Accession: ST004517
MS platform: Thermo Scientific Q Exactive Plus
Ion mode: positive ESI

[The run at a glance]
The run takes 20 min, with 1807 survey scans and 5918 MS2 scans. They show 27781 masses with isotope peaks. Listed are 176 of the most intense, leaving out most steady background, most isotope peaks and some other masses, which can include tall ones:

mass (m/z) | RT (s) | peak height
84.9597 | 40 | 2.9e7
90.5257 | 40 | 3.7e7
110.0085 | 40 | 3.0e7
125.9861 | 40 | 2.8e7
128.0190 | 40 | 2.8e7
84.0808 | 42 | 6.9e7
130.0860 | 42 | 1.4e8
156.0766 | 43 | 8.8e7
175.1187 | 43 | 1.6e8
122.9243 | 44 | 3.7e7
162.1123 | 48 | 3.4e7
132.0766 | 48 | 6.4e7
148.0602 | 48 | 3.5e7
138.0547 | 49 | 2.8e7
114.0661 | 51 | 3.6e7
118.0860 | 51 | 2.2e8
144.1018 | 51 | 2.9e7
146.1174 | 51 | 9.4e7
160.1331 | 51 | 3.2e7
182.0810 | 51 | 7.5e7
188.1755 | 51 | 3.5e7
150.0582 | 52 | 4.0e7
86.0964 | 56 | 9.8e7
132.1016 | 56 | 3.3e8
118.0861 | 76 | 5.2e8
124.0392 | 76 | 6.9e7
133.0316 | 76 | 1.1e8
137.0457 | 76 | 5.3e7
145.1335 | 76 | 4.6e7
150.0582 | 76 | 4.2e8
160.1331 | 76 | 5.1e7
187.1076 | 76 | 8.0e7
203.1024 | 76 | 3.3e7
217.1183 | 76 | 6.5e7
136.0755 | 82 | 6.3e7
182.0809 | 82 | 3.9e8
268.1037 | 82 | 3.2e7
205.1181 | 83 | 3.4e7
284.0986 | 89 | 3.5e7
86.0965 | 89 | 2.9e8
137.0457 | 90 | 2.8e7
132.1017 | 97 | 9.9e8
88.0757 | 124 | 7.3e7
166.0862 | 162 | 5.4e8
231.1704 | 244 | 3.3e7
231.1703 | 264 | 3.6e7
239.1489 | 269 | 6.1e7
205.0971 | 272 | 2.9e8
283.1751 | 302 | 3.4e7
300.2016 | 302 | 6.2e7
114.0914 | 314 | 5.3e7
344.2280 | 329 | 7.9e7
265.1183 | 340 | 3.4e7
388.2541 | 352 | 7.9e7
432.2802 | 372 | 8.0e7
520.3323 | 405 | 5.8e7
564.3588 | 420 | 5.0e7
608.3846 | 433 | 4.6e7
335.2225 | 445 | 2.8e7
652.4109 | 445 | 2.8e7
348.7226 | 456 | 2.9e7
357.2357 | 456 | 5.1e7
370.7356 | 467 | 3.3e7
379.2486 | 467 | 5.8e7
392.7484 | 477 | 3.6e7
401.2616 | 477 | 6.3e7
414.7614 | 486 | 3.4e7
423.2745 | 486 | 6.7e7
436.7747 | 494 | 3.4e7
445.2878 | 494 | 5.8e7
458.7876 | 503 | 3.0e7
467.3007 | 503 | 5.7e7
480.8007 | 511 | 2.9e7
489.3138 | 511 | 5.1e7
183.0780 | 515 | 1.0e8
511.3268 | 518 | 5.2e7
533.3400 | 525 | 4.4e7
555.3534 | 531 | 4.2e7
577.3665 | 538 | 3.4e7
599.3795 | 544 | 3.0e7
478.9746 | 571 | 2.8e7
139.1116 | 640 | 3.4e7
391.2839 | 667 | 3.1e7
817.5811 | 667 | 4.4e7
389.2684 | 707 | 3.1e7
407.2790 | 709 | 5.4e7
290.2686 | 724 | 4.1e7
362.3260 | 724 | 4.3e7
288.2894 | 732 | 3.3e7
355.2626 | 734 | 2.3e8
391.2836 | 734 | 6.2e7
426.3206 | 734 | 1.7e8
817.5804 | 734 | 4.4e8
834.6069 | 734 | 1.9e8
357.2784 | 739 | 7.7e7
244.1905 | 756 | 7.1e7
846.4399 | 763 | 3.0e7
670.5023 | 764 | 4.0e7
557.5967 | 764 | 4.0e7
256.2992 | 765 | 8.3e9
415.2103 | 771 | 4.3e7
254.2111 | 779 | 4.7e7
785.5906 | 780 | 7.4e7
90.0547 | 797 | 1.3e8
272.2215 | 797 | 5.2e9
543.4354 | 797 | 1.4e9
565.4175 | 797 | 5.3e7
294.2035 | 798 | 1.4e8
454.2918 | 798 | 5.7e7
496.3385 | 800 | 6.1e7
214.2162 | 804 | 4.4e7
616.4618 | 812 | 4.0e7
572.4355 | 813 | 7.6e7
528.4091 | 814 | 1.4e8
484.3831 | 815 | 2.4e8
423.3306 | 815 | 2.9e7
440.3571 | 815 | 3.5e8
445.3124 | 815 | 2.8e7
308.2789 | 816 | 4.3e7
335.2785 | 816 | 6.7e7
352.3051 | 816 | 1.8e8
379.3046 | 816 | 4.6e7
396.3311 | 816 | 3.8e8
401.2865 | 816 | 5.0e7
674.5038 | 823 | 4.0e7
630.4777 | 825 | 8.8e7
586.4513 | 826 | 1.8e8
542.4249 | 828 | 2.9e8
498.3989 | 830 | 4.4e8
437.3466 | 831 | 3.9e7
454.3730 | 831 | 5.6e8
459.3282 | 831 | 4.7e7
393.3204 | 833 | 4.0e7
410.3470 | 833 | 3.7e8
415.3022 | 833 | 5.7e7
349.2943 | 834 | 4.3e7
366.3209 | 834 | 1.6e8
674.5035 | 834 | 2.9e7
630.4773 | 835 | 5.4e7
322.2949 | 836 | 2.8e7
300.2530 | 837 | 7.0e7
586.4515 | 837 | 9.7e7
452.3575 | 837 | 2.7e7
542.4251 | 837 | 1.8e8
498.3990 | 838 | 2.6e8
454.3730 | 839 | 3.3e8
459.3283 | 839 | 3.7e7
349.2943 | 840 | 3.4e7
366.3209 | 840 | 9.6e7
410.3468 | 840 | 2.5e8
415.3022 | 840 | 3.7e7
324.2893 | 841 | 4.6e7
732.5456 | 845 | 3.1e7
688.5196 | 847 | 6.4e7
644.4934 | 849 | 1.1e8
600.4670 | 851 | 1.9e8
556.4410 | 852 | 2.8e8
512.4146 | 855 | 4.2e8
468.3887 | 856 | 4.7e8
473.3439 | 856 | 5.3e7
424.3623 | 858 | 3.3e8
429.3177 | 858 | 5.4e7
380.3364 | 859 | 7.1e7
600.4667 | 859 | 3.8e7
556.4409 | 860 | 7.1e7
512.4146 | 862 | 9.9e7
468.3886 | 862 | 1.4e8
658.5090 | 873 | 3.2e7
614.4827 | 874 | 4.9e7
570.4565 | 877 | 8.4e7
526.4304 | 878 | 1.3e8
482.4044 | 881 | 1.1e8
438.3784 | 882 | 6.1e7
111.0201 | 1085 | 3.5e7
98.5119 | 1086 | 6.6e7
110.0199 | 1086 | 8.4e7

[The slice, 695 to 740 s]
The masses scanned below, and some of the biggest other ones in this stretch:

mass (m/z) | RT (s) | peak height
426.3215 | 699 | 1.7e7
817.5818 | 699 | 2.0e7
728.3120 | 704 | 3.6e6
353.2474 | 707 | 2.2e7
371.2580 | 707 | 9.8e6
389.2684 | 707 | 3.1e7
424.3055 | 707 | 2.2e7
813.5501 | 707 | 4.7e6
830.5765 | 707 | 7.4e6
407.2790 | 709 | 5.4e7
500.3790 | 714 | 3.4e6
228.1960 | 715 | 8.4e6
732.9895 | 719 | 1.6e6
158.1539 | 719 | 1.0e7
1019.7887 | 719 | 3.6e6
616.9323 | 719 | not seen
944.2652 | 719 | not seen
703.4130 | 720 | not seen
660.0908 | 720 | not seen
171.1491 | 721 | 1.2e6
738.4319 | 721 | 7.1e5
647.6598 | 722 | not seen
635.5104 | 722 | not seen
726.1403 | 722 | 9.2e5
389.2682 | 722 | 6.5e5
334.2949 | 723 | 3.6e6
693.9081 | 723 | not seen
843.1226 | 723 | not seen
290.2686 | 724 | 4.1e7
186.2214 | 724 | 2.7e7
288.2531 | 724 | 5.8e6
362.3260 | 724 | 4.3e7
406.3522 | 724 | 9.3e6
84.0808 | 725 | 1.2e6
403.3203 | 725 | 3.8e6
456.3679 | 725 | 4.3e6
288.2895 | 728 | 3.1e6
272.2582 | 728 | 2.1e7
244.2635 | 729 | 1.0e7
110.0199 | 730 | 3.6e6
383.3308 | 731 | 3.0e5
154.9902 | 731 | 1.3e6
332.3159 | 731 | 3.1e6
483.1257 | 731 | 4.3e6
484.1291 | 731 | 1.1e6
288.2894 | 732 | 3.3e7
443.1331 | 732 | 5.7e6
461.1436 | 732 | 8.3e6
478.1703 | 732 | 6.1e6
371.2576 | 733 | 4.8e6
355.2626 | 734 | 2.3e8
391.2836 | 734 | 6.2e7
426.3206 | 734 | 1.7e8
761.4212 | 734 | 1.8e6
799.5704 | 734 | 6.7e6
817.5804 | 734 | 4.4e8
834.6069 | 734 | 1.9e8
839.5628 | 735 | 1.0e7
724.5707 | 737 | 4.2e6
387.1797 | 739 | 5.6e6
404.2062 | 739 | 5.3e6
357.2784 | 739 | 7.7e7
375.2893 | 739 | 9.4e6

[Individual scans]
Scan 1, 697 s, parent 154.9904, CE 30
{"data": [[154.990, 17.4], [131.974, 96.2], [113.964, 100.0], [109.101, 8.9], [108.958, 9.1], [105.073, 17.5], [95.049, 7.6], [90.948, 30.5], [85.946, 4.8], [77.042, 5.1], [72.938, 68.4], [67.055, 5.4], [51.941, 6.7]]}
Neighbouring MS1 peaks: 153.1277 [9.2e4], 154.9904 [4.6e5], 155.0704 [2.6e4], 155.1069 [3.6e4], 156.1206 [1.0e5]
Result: Reads as inorganic or metal-containing ion. (p = 0.80)

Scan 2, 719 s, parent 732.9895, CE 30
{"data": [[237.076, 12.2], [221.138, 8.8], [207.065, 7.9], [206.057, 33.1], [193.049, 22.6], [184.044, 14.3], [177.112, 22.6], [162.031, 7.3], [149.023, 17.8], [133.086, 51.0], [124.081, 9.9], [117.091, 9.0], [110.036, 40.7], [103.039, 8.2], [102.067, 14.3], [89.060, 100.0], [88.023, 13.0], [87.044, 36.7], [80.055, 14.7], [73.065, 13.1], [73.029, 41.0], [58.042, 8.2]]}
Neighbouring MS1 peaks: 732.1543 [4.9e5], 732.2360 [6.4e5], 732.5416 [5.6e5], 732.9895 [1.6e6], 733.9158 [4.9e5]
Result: Fragments with one fitting formula: 133.086 C6H13O3+, 117.091 C6H13O2+, 103.039 C4H7O3+, 89.060 C4H9O2+, 87.044 C4H7O2+, 73.065 C4H9O+, 73.029 C3H5O2+. Possible markers: 133.086 (polyethylene glycol unit), 89.060 (polyethylene glycol unit). Formula: undetermined. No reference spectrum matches.

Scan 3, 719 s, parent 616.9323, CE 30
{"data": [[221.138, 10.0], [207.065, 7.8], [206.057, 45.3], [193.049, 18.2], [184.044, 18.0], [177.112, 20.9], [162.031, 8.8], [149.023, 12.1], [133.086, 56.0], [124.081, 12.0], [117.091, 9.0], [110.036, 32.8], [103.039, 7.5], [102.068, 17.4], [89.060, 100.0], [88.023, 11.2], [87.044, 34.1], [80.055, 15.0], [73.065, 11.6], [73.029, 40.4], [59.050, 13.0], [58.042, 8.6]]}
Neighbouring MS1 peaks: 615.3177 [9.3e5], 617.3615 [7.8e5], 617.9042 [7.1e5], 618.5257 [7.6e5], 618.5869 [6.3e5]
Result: Fragments with one fitting formula: 133.086 C6H13O3+, 117.091 C6H13O2+, 103.039 C4H7O3+, 89.060 C4H9O2+, 87.044 C4H7O2+, 73.065 C4H9O+, 73.029 C3H5O2+, 59.050 C3H7O+. Possible markers: 133.086 (polyethylene glycol unit), 89.060 (polyethylene glycol unit). Formula: undetermined. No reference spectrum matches.

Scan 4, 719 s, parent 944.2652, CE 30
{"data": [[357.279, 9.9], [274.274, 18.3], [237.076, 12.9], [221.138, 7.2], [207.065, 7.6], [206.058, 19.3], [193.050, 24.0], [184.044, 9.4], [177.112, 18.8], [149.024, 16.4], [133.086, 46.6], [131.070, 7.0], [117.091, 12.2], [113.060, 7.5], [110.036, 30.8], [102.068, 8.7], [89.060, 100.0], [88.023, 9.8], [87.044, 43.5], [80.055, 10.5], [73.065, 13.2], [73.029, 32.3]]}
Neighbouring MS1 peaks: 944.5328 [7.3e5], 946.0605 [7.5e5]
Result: Fragments with one fitting formula: 133.086 C6H13O3+, 131.070 C6H11O3+, 117.091 C6H13O2+, 113.060 C6H9O2+, 89.060 C4H9O2+, 87.044 C4H7O2+, 73.065 C4H9O+, 73.029 C3H5O2+. Possible markers: 133.086 (polyethylene glycol unit), 89.060 (polyethylene glycol unit). Formula: undetermined. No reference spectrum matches.

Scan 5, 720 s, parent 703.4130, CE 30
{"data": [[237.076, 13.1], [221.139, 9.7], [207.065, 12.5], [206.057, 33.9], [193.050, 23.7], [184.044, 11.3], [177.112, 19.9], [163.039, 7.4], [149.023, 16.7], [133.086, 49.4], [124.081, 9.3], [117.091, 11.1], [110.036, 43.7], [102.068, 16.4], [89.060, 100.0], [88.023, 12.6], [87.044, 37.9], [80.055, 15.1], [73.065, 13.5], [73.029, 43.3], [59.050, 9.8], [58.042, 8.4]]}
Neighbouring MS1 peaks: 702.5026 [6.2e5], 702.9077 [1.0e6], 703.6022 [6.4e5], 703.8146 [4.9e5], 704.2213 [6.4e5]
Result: Fragments with one fitting formula: 133.086 C6H13O3+, 117.091 C6H13O2+, 89.060 C4H9O2+, 87.044 C4H7O2+, 73.065 C4H9O+, 73.029 C3H5O2+, 59.050 C3H7O+. Possible markers: 133.086 (polyethylene glycol unit), 89.060 (polyethylene glycol unit). Formula: undetermined. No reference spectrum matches.

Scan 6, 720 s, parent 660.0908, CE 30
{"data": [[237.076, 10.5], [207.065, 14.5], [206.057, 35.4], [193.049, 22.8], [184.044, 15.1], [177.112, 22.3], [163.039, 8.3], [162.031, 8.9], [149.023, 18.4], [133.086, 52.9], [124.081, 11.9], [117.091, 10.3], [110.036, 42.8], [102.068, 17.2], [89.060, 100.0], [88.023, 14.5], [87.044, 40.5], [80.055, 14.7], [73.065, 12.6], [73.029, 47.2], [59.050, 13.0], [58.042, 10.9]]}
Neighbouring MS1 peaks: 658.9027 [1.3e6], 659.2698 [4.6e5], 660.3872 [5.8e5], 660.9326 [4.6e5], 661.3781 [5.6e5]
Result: Fragments with one fitting formula: 133.086 C6H13O3+, 117.091 C6H13O2+, 89.060 C4H9O2+, 87.044 C4H7O2+, 73.065 C4H9O+, 73.029 C3H5O2+, 59.050 C3H7O+. Possible markers: 133.086 (polyethylene glycol unit), 89.060 (polyethylene glycol unit). Formula: undetermined. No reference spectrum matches.

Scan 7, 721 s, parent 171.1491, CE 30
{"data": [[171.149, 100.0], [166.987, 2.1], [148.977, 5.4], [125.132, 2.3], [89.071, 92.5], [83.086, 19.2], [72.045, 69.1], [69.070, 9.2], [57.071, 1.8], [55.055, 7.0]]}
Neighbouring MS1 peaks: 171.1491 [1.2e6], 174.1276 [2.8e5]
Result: C9H19N2O+; most likely C9H18N2O as [M+H]+. No structure assigned. (p = 0.90).
Assigned peaks:
55.055 = C4H7+
69.070 = C5H9+
72.045 = C3H6NO+
83.086 = C6H11+
89.071 = C3H9N2O+
171.149 = C9H19N2O+ precursor
Structure candidates for C9H18N2O [M+H]+, most likely first:
0.28 3-Cyclohexyl-1,1-dimethylurea, CN(C)C(=O)NC1CCCCC1
0.72 not listed

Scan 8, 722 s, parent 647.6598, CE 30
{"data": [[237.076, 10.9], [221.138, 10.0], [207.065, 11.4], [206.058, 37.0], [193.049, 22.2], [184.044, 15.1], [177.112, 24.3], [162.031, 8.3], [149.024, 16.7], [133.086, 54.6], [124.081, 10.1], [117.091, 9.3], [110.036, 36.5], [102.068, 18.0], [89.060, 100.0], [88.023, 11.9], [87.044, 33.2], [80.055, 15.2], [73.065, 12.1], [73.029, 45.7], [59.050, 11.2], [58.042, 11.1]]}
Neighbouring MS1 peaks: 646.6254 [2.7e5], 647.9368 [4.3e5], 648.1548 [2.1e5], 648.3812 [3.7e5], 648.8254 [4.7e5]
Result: Fragments with one fitting formula: 133.086 C6H13O3+, 117.091 C6H13O2+, 89.060 C4H9O2+, 87.044 C4H7O2+, 73.065 C4H9O+, 73.029 C3H5O2+, 59.050 C3H7O+. Possible markers: 133.086 (polyethylene glycol unit), 89.060 (polyethylene glycol unit). Formula: undetermined. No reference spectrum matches.

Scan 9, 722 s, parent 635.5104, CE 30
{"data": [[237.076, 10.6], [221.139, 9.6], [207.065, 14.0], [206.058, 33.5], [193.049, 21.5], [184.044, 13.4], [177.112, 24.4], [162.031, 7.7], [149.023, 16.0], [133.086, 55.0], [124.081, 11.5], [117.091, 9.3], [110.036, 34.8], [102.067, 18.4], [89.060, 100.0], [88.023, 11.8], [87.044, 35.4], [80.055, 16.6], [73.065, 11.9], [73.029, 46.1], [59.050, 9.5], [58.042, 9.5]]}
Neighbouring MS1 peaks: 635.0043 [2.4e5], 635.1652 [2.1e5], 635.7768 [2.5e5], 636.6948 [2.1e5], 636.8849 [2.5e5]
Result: Fragments with one fitting formula: 133.086 C6H13O3+, 117.091 C6H13O2+, 89.060 C4H9O2+, 87.044 C4H7O2+, 73.065 C4H9O+, 73.029 C3H5O2+, 59.050 C3H7O+. Possible markers: 133.086 (polyethylene glycol unit), 89.060 (polyethylene glycol unit). Ranked ion formulas (unconfirmed): C35H71O9+, score 0.21. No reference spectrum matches.

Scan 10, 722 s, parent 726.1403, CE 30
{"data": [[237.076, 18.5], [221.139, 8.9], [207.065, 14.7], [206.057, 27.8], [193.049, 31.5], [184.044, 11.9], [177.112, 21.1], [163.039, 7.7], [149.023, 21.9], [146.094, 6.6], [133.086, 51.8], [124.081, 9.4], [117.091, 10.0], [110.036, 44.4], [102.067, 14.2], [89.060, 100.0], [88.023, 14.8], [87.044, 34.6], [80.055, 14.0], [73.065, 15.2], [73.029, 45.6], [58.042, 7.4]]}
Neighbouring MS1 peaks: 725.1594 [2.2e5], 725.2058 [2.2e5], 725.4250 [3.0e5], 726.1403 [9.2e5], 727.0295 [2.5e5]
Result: Fragments with one fitting formula: 133.086 C6H13O3+, 117.091 C6H13O2+, 89.060 C4H9O2+, 87.044 C4H7O2+, 73.065 C4H9O+, 73.029 C3H5O2+. Possible markers: 133.086 (polyethylene glycol unit), 89.060 (polyethylene glycol unit). Formula: undetermined. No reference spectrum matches.

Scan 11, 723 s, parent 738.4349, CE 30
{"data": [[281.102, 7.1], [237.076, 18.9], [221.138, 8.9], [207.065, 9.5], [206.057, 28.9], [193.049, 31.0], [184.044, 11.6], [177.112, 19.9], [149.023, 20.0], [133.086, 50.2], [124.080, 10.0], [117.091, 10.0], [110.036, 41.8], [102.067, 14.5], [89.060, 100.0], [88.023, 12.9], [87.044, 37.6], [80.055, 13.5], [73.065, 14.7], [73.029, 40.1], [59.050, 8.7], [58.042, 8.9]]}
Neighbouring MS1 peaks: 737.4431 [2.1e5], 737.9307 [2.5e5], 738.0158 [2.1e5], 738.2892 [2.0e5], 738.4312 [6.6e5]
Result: Fragments with one fitting formula: 133.086 C6H13O3+, 117.091 C6H13O2+, 89.060 C4H9O2+, 87.044 C4H7O2+, 73.065 C4H9O+, 73.029 C3H5O2+, 59.050 C3H7O+. Possible markers: 133.086 (polyethylene glycol unit), 89.060 (polyethylene glycol unit). Formula: undetermined. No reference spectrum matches. The spectrum may be mixed.

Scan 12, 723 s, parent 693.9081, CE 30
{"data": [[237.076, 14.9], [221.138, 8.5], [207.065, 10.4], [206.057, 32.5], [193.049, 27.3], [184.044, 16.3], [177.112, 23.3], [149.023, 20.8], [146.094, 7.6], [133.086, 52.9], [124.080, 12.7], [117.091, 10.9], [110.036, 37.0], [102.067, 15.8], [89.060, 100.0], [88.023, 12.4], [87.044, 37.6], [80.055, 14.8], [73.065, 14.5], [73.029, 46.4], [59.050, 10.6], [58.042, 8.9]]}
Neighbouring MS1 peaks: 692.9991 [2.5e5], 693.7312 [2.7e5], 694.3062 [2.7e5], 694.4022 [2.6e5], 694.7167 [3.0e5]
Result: Fragments with one fitting formula: 133.086 C6H13O3+, 117.091 C6H13O2+, 89.060 C4H9O2+, 87.044 C4H7O2+, 73.065 C4H9O+, 73.029 C3H5O2+, 59.050 C3H7O+. Possible markers: 133.086 (polyethylene glycol unit), 89.060 (polyethylene glycol unit). Formula: undetermined. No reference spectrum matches.

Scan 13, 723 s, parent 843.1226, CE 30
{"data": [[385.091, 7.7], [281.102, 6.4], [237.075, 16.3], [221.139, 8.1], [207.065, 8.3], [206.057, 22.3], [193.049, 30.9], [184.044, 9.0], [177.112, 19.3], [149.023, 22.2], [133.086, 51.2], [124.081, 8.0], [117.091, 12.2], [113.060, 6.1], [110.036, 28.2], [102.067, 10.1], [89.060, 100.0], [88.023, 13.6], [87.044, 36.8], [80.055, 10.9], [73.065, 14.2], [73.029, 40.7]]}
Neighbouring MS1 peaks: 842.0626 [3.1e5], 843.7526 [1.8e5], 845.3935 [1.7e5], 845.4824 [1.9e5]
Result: Fragments with one fitting formula: 133.086 C6H13O3+, 117.091 C6H13O2+, 113.060 C6H9O2+, 89.060 C4H9O2+, 87.044 C4H7O2+, 73.065 C4H9O+, 73.029 C3H5O2+. Possible markers: 133.086 (polyethylene glycol unit), 89.060 (polyethylene glycol unit). Formula: undetermined. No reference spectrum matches.

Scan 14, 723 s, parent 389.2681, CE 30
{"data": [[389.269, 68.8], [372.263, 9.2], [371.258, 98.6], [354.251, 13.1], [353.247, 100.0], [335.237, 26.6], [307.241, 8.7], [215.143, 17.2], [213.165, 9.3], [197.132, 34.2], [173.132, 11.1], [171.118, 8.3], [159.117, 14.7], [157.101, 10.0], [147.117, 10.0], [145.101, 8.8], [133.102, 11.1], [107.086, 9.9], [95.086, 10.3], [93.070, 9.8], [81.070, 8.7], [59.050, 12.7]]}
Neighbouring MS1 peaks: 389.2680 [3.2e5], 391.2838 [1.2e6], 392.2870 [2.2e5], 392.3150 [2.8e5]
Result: Ion formula C24H37O4+; adduct and structure open. (p = 1.00). Class: Steroids and steroid derivatives.
Assigned peaks:
59.050 = C3H7O+
81.070 = C6H9+
93.070 = C7H9+
95.086 = C7H11+
107.086 = C8H11+
133.102 = C10H13+
145.101 = C11H13+
147.117 = C11H15+
157.101 = C12H13+
159.117 = C12H15+
171.118 = C13H15+
173.132 = C13H17+
197.132 = C15H17+
215.143 = C15H19O+
307.241 = C23H31+
335.237 = C24H31O+
353.247 = C24H33O2+
371.258 = C24H35O3+
389.269 = C24H37O4+ precursor

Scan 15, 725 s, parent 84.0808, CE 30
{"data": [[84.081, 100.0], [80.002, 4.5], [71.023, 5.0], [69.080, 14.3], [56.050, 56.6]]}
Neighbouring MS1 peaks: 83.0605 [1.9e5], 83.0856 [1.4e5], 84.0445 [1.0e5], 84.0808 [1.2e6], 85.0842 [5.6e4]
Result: C5H10N+; most likely C5H9N as [M+H]+. No structure assigned. (p = 0.77).
Assigned peaks:
56.050 = C3H6N+
84.081 = C5H10N+ precursor
Structure candidates for C5H9N [M+H]+, most likely first:
0.17 Pentanenitrile, CCCCC#N
0.07 2-Methylbutyronitrile, CCC(C)C#N
0.05 1-methyl-1-azaspiro[2.2]pentane, CN1CC12CC2
0.71 not listed

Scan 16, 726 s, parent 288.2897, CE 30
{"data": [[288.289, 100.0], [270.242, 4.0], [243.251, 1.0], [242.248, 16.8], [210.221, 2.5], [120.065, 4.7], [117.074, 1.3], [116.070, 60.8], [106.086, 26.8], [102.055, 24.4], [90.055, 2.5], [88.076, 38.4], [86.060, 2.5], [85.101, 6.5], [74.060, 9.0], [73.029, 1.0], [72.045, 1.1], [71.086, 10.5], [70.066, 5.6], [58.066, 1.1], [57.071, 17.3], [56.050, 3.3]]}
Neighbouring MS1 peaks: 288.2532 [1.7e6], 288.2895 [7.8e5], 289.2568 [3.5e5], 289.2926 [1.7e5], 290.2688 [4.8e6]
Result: Ion formula C17H38NO2+; adduct and structure open. (p = 0.92) The spectrum may be mixed.
Assigned peaks:
57.071 = C4H9+
71.086 = C5H11+
85.101 = C6H13+
210.221 = C14H28N+
242.248 = C15H32NO+
288.289 = C17H38NO2+ precursor

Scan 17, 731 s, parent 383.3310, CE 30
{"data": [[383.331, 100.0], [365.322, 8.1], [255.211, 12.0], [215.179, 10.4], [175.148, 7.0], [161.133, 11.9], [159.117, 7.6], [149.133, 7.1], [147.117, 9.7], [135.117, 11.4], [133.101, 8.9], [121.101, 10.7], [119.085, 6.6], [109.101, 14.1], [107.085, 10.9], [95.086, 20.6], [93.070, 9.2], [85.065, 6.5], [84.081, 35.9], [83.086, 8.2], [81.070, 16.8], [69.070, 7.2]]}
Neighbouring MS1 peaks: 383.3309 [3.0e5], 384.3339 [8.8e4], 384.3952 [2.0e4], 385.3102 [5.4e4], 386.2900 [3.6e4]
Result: Fragments with one fitting formula: 161.133 C12H17+, 159.117 C12H15+, 149.133 C11H17+, 147.117 C11H15+, 135.117 C10H15+, 133.101 C10H13+, 121.101 C9H13+, 119.085 C9H11+, 109.101 C8H13+, 107.085 C8H11+, 95.086 C7H11+, 93.070 C7H9+, 85.065 C5H9O+, 84.081 C5H10N+, 83.086 C6H11+, 81.070 C6H9+, 69.070 C5H9+. Possible markers: 84.081 (lysine or pipecolate immonium). Formula: undetermined. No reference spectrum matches.

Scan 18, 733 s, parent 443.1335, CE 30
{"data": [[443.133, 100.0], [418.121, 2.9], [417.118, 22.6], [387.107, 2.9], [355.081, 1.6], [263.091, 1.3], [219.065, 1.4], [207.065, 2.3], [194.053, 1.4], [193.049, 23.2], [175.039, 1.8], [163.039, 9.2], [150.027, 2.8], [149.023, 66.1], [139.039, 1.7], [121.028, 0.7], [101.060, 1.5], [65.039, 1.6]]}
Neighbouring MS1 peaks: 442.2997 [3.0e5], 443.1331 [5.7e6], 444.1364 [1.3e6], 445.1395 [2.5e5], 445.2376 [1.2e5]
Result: C23H23O9+; most likely C23H24O10 as [M+H-H2O]+. No structure assigned. (p = 0.88). Class: Carboxylic acids and derivatives. Another ion of the same compound would help confirm this.
Assigned peaks:
149.023 = C8H5O3+
163.039 = C9H7O3+
193.049 = C10H9O4+
387.107 = C20H19O8+
417.118 = C21H21O9+
443.133 = C23H23O9+ precursor

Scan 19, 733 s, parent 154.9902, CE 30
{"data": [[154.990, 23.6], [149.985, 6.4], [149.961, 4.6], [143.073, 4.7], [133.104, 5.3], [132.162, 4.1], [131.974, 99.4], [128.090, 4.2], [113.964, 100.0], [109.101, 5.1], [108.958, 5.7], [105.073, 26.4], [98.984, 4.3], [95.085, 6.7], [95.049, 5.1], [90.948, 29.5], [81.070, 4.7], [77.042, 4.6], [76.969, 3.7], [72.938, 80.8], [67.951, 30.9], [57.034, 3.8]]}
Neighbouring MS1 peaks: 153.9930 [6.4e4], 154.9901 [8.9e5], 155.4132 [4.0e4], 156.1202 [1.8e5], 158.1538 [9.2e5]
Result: Reads as inorganic or metal-containing ion. (p = 0.80)

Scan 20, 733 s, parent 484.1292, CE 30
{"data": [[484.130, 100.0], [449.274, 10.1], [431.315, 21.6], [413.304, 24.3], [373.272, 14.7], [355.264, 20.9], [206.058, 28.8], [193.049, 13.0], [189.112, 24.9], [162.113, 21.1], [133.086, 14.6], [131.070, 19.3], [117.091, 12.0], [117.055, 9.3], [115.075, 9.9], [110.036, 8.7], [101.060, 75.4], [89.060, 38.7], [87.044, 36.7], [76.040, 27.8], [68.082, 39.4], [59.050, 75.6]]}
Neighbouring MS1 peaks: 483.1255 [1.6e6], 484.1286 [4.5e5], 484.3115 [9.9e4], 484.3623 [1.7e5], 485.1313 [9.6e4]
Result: Fragments with one fitting formula: 162.113 C7H16NO3+, 131.070 C6H11O3+, 117.091 C6H13O2+, 117.055 C5H9O3+, 115.075 C6H11O2+, 101.060 C5H9O2+, 89.060 C4H9O2+, 87.044 C4H7O2+, 76.040 C2H6NO2+, 59.050 C3H7O+. Possible markers: 89.060 (polyethylene glycol unit). Formula: undetermined. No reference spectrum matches.

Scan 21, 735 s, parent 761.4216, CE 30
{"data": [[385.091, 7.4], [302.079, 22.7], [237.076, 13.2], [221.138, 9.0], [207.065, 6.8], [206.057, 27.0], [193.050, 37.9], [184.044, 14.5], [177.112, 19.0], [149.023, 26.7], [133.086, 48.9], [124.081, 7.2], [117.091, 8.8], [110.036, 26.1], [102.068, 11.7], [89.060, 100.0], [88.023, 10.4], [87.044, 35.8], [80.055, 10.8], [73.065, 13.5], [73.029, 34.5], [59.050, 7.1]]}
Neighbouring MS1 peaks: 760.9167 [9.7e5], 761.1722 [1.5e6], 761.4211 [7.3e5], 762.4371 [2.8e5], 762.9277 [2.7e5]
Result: Fragments with one fitting formula: 133.086 C6H13O3+, 117.091 C6H13O2+, 89.060 C4H9O2+, 87.044 C4H7O2+, 73.065 C4H9O+, 73.029 C3H5O2+, 59.050 C3H7O+. Possible markers: 133.086 (polyethylene glycol unit), 89.060 (polyethylene glycol unit). Formula: undetermined. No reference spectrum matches. The spectrum may be mixed.

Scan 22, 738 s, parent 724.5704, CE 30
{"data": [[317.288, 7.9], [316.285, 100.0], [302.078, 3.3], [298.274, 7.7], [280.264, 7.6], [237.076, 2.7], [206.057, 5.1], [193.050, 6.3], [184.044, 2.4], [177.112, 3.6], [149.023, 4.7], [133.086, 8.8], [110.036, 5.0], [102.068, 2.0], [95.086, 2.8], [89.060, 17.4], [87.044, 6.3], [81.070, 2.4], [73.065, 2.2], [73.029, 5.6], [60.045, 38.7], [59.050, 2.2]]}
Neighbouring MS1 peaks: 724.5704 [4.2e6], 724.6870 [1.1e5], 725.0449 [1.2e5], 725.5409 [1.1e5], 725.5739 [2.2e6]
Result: Ranked ion formulas (unconfirmed): C42H78NO8+, score 0.77. Top candidate: [M+H]+ of C42H77NO8. If C42H78NO8+: peaks explained: 316.285 C18H38NO3+, 298.274 C18H36NO2+, 280.264 C18H34NO+, 193.050 C10H9O4+, 149.023 C8H5O3+, 87.044 C4H7O2+, 73.029 C3H5O2+, 60.045 C2H6NO+. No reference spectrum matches.

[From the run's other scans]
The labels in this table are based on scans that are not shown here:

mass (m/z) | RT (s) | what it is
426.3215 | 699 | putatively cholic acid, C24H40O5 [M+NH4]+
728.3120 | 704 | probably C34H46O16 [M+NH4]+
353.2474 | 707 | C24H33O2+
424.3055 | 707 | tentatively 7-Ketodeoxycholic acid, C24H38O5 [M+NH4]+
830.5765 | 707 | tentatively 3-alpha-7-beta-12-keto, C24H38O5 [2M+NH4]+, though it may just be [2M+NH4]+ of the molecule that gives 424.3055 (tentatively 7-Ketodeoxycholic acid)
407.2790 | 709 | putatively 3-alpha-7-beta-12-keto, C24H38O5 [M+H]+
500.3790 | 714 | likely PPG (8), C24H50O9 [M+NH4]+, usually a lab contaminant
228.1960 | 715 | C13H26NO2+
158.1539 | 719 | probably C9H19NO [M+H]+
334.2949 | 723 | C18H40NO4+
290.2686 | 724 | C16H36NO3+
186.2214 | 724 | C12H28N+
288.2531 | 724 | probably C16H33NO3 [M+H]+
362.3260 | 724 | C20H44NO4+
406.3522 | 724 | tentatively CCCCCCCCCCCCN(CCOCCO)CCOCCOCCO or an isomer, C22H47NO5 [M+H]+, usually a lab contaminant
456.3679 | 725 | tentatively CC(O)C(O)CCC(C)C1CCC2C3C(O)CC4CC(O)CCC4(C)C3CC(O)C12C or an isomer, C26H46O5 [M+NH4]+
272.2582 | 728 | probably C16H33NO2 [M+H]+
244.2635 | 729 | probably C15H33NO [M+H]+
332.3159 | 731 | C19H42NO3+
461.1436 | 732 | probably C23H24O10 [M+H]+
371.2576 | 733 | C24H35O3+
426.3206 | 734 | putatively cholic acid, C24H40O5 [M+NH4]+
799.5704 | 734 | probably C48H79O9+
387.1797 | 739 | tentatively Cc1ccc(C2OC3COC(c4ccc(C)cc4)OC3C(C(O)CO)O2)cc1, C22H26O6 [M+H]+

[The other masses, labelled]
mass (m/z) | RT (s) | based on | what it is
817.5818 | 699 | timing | probably [2M+H]+ of the molecule that gives 426.3215 (putatively cholic acid)
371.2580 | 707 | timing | probably [M+H-2H2O]+ of the molecule that gives 424.3055 (tentatively 7-Ketodeoxycholic acid)
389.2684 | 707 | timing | probably [M+H-H2O]+ of the molecule that gives 424.3055 (tentatively 7-Ketodeoxycholic acid)
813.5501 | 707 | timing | probably [2M+H]+ of the molecule that gives 424.3055 (tentatively 7-Ketodeoxycholic acid)
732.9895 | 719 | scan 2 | no label
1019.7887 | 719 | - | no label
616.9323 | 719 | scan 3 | no label
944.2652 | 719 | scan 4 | no label
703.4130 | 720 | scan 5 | no label
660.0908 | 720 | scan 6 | no label
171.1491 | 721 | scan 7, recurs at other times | probably C9H18N2O [M+H]+ (perhaps background, or a peak's tail)
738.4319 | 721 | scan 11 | no label
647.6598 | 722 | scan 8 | no label
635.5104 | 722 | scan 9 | no label
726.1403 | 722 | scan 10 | no label
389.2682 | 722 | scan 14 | C24H37O4+
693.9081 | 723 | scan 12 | no label
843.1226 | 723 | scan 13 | no label
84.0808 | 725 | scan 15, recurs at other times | probably C5H9N [M+H]+ (perhaps background, or a peak's tail)
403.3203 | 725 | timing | probably [M+H-2H2O]+ of the molecule that gives 456.3679 (C26H46O5)
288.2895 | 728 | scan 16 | C17H38NO2+ (the spectrum may be mixed)
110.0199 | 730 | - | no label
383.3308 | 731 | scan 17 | no label
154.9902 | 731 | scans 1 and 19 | probably an inorganic or metal-containing ion
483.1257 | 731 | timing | probably [M+Na]+ of the molecule that gives 461.1436 (C23H24O10)
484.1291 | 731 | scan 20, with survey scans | probably an isotope peak of 483.1257
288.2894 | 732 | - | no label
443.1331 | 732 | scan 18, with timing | probably [M+H-H2O]+ of the molecule that gives 461.1436 (C23H24O10)
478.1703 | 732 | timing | probably [M+NH4]+ of the molecule that gives 461.1436 (C23H24O10)
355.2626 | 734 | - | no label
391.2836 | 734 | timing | probably [M+H-H2O]+ of the molecule that gives 426.3206 (putatively cholic acid)
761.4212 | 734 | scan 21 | no label
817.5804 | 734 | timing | probably [2M+H]+ of the molecule that gives 426.3206 (putatively cholic acid)
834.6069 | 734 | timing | probably [2M+NH4]+ of the molecule that gives 426.3206 (putatively cholic acid)
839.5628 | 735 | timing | probably [2M+Na]+ of the molecule that gives 426.3206 (putatively cholic acid)
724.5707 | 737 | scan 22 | no label
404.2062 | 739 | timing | probably [M+NH4]+ of the molecule that gives 387.1797 (C22H26O6)
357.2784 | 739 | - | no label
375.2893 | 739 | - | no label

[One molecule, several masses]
- At 699 s, 2 masses probably come from one molecule, putatively cholic acid (C24H40O5): 426.3215 [M+NH4]+ and 817.5818 [2M+H]+.
- At 707 s, 4 masses probably come from one molecule, tentatively 7-Ketodeoxycholic acid (C24H38O5): 424.3055 [M+NH4]+, 389.2684 [M+H-H2O]+, 371.2580 [M+H-2H2O]+ and 813.5501 [2M+H]+.
- At 725 s, 2 masses probably come from one molecule, tentatively CC(O)C(O)CCC(C)C1CCC2C3C(O)CC4CC(O)CCC4(C)C3CC(O)C12C or an isomer (C26H46O5): 456.3679 [M+NH4]+ and 403.3203 [M+H-2H2O]+.
- At 732 s, 4 masses probably come from one molecule, C23H24O10: 461.1436 [M+H]+, 483.1257 [M+Na]+, 478.1703 [M+NH4]+ and 443.1331 [M+H-H2O]+.
- At 734 s, 5 masses probably come from one molecule, putatively cholic acid (C24H40O5): 426.3206 [M+NH4]+, 391.2836 [M+H-H2O]+, 817.5804 [2M+H]+, 839.5628 [2M+Na]+ and 834.6069 [2M+NH4]+.
- At 739 s, 2 masses probably come from one molecule, tentatively Cc1ccc(C2OC3COC(c4ccc(C)cc4)OC3C(C(O)CO)O2)cc1 (C22H26O6): 387.1797 [M+H]+ and 404.2062 [M+NH4]+.